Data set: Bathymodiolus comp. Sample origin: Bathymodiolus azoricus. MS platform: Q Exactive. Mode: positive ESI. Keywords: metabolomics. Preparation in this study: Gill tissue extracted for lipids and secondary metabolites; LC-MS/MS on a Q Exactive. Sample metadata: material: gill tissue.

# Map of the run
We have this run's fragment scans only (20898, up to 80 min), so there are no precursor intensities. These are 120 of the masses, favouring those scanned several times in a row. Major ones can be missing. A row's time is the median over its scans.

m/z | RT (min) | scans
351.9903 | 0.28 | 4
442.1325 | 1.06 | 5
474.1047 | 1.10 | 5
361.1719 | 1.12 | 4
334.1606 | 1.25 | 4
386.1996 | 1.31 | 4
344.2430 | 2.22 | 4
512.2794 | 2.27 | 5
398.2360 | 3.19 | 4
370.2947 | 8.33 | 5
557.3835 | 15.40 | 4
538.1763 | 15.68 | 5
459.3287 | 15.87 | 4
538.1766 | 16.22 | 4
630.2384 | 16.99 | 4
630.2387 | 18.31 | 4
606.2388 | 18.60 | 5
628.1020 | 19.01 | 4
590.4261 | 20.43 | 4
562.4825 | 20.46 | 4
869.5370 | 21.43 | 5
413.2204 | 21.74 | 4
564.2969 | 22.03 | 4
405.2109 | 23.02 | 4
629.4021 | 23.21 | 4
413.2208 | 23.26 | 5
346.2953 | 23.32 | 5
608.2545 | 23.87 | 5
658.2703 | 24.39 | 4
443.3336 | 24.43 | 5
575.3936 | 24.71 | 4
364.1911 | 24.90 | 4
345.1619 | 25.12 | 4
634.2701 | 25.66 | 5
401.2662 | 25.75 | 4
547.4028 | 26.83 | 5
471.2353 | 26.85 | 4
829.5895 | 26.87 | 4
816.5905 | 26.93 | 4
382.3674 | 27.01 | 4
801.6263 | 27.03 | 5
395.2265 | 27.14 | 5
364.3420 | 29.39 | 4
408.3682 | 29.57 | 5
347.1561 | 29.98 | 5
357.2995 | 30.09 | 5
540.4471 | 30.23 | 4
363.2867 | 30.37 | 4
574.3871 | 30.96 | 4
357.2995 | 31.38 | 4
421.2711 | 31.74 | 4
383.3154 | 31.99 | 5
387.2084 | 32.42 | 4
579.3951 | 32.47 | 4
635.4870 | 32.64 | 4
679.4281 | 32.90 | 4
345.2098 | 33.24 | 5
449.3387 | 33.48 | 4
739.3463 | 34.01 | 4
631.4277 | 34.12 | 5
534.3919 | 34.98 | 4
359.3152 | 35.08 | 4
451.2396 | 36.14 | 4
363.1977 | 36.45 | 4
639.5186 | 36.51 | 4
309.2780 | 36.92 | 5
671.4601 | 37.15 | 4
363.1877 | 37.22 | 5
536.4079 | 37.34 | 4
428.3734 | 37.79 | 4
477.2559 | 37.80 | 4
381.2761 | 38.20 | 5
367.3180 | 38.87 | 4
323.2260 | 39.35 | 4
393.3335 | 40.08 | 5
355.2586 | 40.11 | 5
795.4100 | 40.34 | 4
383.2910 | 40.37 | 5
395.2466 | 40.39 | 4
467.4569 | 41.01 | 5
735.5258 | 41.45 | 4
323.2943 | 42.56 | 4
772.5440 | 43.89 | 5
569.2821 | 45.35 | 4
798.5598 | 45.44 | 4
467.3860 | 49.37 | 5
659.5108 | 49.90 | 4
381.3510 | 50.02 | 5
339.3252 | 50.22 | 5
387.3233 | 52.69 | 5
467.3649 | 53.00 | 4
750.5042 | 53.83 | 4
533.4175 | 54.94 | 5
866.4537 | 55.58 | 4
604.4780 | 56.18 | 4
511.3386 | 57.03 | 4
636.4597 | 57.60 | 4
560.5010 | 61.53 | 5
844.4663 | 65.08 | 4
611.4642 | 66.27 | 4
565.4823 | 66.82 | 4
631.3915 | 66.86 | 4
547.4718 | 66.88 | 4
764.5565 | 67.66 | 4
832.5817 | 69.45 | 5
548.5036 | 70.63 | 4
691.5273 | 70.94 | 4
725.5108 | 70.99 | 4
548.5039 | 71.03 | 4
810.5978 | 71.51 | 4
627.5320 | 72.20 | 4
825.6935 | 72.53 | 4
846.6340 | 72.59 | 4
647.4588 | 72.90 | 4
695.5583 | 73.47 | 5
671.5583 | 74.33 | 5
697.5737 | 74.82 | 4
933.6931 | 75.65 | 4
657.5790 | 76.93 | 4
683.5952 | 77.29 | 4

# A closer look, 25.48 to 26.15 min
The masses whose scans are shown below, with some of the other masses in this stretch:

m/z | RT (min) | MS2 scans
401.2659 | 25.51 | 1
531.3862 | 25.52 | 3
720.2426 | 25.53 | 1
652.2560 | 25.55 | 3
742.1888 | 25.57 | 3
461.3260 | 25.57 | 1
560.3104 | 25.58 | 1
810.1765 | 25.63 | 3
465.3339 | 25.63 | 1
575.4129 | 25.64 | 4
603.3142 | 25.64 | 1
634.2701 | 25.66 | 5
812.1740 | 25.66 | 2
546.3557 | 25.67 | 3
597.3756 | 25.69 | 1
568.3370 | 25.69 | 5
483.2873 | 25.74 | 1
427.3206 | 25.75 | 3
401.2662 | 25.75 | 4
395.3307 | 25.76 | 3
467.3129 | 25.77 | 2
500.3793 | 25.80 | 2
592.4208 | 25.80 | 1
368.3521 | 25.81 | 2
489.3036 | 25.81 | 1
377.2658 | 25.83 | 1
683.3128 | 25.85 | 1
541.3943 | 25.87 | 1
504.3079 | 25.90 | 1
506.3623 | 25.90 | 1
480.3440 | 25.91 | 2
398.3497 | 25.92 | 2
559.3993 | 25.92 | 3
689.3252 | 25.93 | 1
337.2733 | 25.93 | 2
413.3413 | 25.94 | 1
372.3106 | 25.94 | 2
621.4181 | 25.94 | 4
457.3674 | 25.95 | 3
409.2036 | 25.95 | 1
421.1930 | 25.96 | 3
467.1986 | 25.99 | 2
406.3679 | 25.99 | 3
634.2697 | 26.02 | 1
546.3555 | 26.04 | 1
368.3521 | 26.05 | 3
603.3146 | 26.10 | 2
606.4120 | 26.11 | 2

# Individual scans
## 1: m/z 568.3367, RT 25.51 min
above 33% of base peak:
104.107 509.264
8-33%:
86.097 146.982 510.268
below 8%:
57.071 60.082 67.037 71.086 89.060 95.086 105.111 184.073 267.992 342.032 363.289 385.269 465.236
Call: Ion C28H52NNaO7P+, likely [M+Na]+ of C28H52NO7P; structure open. Estimated probability 0.94.

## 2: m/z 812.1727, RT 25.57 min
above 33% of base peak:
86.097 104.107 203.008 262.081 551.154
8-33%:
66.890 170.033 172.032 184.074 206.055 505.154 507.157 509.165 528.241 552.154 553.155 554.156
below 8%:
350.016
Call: By mass alone: 104.107 C5H14NO+, 86.097 C5H12N+. Possible markers: 104.107 (choline).

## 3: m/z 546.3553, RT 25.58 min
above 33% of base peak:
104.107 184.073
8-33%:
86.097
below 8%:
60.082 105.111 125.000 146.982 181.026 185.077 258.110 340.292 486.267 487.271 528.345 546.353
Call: Likely the lipid LPC 20:3 (C28H52NO7P, [M+H]+). Estimated probability 0.71.

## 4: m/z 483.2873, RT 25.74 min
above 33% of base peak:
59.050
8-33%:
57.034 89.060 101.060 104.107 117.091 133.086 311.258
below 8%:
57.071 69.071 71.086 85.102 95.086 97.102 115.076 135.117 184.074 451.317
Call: Ranked ion formulas (unconfirmed): C25H43N2O5S+, score 0.16. By mass alone: 133.086 C6H13O3+, 117.091 C6H13O2+, 101.060 C5H9O2+, 89.060 C4H9O2+, 59.050 C3H7O+. Possible markers: 89.060 (polyethylene glycol unit).

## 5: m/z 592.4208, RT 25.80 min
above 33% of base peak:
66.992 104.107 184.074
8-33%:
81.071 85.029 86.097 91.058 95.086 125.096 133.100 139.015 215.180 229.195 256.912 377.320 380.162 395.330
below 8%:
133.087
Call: By mass alone: 125.096 C8H13O+, 104.107 C5H14NO+, 95.086 C7H11+, 85.029 C4H5O2+, 81.071 C6H9+. Possible markers: 104.107 (choline).

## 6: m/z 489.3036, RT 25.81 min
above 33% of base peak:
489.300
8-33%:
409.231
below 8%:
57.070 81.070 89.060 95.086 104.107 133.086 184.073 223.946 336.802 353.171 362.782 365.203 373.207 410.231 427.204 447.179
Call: By mass alone: 104.107 C5H14NO+, 95.086 C7H11+, 89.060 C4H9O2+, 81.070 C6H9+, 57.070 C4H9+. Possible markers: 104.107 (choline), 89.060 (polyethylene glycol unit).

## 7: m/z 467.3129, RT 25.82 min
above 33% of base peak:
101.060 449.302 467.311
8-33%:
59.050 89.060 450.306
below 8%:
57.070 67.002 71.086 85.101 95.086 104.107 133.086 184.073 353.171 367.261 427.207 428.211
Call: Ranked ion formulas (unconfirmed): C25H43N2O6+, score 0.18. Precursor loses H2O to 449.302. By mass alone: 104.107 C5H14NO+, 101.060 C5H9O2+, 89.060 C4H9O2+, 59.050 C3H7O+, 57.070 C4H9+. Possible markers: 89.060 (polyethylene glycol unit).

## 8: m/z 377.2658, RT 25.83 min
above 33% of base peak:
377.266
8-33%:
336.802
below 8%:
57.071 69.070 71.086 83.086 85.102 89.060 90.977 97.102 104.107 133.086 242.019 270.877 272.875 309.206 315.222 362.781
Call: The ion is C21H38NaO4+. Another ion of the same compound would help confirm this.

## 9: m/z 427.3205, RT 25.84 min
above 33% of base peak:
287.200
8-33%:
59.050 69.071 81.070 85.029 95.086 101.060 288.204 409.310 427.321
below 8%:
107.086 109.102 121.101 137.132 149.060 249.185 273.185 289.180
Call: The ion is C28H43O3+. Estimated probability 0.97.

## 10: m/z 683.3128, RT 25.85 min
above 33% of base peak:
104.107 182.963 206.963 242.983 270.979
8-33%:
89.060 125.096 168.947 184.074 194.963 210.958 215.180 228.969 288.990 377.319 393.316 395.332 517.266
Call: By mass alone: 125.096 C8H13O+, 104.107 C5H14NO+, 89.060 C4H9O2+. Possible markers: 104.107 (choline), 89.060 (polyethylene glycol unit).

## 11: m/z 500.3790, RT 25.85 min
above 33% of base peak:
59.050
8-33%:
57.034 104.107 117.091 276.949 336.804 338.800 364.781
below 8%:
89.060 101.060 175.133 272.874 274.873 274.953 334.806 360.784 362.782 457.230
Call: [M+NH4]+ of C24H50O9: PPG (8), CC(O)COC(C)COC(C)COC(C)COC(C)COC(C)COC(C)COC(C)CO, or an isomer much like it. Estimated probability 0.95. Likely class: Organooxygen compounds.
Candidates for C24H50O9 [M+NH4]+, with the chance of each: PPG (8), CC(O)COC(C)COC(C)COC(C)COC(C)COC(C)COC(C)COC(C)CO, p=36%; CC(O)COC(C)COC(C)COC(C)COCC(C)OCC(C)OCC(C)OCC(C)O, p=10%; other, p=54%

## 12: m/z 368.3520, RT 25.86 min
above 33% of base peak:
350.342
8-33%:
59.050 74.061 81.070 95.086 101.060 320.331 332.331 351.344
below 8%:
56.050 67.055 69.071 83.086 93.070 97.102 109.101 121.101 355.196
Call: Ion C23H46NO2+, likely [M+H]+ of C23H45NO2; structure open. Estimated probability 0.97.

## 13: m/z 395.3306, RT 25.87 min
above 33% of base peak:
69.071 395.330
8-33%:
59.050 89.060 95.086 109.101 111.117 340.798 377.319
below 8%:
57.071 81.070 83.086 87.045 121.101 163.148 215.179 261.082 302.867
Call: Best ion formula, uncertain: C28H43O+. Estimated probability 0.90.

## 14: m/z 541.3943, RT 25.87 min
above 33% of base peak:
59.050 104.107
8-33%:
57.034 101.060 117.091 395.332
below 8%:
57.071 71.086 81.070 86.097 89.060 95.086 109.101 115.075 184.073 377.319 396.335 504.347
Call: [M+H]+ of C27H56O10; probably PPG (9), CC(O)COC(C)COC(C)COC(C)COC(C)COC(C)COC(C)COC(C)COC(C)CO or a near isomer. Estimated probability 0.77. Likely class: Organooxygen compounds.
Candidates for C27H56O10 [M+H]+, with the chance of each: PPG (9), CC(O)COC(C)COC(C)COC(C)COC(C)COC(C)COC(C)COC(C)COC(C)CO, p=37%; other, p=63%

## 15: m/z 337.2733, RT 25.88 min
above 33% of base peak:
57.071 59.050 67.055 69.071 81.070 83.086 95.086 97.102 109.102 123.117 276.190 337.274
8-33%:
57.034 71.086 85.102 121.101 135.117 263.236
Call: The ion is C21H37O3+. Estimated probability 1.00.

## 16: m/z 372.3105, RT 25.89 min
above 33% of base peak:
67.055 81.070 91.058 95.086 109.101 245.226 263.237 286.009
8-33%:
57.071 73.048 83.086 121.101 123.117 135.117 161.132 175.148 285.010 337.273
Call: The ion is C21H42NO4+. Estimated probability 1.00.

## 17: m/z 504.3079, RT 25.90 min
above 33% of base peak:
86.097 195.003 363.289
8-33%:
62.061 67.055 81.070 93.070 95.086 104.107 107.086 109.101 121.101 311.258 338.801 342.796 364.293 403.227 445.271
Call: Best ion formula, uncertain: C25H47NO7P+. Estimated probability 0.68. Likely class: Glycerophospholipids.

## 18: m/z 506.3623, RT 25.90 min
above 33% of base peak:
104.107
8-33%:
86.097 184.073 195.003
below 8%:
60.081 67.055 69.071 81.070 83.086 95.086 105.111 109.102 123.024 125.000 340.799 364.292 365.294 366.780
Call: Likely the lipid LPC O-18:2 (C26H52NO6P, [M+H]+). Estimated probability 0.76.

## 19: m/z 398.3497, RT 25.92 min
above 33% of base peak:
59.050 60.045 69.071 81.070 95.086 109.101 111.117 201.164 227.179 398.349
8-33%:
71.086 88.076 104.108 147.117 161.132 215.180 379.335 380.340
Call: Best ion formula, uncertain: C28H45O+. The selected precursor is its M+1 isotope peak. Estimated probability 0.78.

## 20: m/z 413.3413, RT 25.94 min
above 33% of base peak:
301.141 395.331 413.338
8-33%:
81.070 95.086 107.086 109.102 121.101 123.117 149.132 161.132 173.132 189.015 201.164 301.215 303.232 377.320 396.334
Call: By mass alone: 173.132 C13H17+, 149.132 C11H17+, 109.102 C8H13+, 107.086 C8H11+, 95.086 C7H11+.

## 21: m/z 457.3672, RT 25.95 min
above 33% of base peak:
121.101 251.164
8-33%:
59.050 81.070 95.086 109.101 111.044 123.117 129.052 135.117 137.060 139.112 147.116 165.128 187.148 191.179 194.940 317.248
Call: The ion is C30H49O3+. Estimated probability 1.00. Likely class: Prenol lipids.

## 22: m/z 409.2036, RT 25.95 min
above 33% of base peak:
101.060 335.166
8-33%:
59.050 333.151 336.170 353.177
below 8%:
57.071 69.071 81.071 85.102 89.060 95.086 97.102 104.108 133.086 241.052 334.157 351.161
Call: By mass alone: 101.060 C5H9O2+, 89.060 C4H9O2+, 59.050 C3H7O+, 57.071 C4H9+.

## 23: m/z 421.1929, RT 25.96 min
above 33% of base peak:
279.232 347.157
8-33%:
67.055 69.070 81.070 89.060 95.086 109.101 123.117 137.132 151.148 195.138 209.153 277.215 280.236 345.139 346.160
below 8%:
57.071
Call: By mass alone: 109.101 C8H13+, 95.086 C7H11+, 89.060 C4H9O2+, 81.070 C6H9+, 67.055 C5H7+.

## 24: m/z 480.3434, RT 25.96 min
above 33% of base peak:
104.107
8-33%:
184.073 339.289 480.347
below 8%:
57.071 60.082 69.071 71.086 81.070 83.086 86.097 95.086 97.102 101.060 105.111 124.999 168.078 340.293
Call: Ion C24H51NO6P+, likely [M+H]+ of C24H50NO6P; structure open. Estimated probability 0.98. Likely class: Glycerophospholipids.

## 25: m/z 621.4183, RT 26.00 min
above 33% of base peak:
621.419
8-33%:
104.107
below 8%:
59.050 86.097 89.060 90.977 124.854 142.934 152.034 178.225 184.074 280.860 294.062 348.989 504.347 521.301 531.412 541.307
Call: The ion is C30H62NaO11+. Another ion of the same compound would help confirm this.

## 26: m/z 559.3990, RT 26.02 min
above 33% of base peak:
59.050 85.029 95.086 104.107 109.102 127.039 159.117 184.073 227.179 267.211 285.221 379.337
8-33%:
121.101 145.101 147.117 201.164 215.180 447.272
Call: Precursor loses C6H12O6 to 379.337. By mass alone: 127.039 C6H7O3+, 109.102 C8H13+, 104.107 C5H14NO+, 85.029 C4H5O2+, 59.050 C3H7O+. Possible markers: 104.107 (choline).

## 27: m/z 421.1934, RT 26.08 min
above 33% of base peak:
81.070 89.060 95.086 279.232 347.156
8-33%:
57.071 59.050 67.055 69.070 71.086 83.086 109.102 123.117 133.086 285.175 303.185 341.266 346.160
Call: By mass alone: 95.086 C7H11+, 89.060 C4H9O2+, 81.070 C6H9+, 69.070 C5H9+, 57.071 C4H9+. Possible markers: 89.060 (polyethylene glycol unit).

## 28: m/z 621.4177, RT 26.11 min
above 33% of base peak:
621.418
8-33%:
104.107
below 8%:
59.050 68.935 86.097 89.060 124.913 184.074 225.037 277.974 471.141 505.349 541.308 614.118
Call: By mass alone: 104.107 C5H14NO+, 89.060 C4H9O2+, 86.097 C5H12N+, 59.050 C3H7O+. Possible markers: 104.107 (choline).

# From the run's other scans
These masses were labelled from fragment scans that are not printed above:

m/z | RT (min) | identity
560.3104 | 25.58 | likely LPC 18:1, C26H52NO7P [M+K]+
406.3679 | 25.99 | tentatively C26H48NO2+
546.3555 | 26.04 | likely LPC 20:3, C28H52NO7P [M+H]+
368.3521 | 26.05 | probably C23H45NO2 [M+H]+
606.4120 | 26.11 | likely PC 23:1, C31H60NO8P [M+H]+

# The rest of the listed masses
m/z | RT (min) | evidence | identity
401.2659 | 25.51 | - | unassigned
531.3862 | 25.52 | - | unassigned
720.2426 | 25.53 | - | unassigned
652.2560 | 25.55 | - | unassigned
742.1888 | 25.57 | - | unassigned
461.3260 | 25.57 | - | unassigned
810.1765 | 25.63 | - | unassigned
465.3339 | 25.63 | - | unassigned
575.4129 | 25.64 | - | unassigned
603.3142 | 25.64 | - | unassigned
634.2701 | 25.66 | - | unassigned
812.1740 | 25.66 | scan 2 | unassigned
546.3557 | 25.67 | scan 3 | likely LPC 20:3, C28H52NO7P [M+H]+
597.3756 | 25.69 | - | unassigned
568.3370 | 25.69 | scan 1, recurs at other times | probably C28H52NO7P [M+Na]+ (perhaps background, or a peak's tail)
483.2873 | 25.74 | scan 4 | unassigned
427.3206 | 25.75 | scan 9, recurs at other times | C28H43O3+ (perhaps background, or a peak's tail)
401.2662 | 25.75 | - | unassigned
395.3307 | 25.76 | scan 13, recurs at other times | tentatively C28H43O+ (perhaps background, or a peak's tail)
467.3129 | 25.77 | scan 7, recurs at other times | unassigned (perhaps background, or a peak's tail)
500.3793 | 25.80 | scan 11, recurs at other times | PPG (8) or an isomer, C24H50O9 [M+NH4]+, usually a lab contaminant (perhaps background, or a peak's tail)
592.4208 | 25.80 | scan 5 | unassigned
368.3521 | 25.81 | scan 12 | probably C23H45NO2 [M+H]+
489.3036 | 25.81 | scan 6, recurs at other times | unassigned (perhaps background, or a peak's tail)
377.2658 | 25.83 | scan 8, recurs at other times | probably C21H38NaO4+ (perhaps background, or a peak's tail)
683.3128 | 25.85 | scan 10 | unassigned
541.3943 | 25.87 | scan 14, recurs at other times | likely PPG (9) or an isomer, C27H56O10 [M+H]+, usually a lab contaminant (perhaps background, or a peak's tail)
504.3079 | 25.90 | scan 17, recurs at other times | tentatively C25H47NO7P+ (perhaps background, or a peak's tail)
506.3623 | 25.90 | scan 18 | likely LPC O-18:2, C26H52NO6P [M+H]+
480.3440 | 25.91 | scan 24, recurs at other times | probably C24H50NO6P [M+H]+ (perhaps background, or a peak's tail)
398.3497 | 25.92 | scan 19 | perhaps an isotope peak of C28H45O+
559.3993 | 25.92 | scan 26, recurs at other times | unassigned (perhaps background, or a peak's tail)
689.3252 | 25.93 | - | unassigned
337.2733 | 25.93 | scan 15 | C21H37O3+
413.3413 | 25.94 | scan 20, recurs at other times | unassigned (perhaps background, or a peak's tail)
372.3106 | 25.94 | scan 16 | C21H42NO4+
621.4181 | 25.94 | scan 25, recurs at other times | probably C30H62NaO11+ (perhaps background, or a peak's tail)
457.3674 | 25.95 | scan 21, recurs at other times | C30H49O3+ (perhaps background, or a peak's tail)
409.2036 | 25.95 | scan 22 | unassigned
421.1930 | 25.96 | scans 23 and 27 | unassigned
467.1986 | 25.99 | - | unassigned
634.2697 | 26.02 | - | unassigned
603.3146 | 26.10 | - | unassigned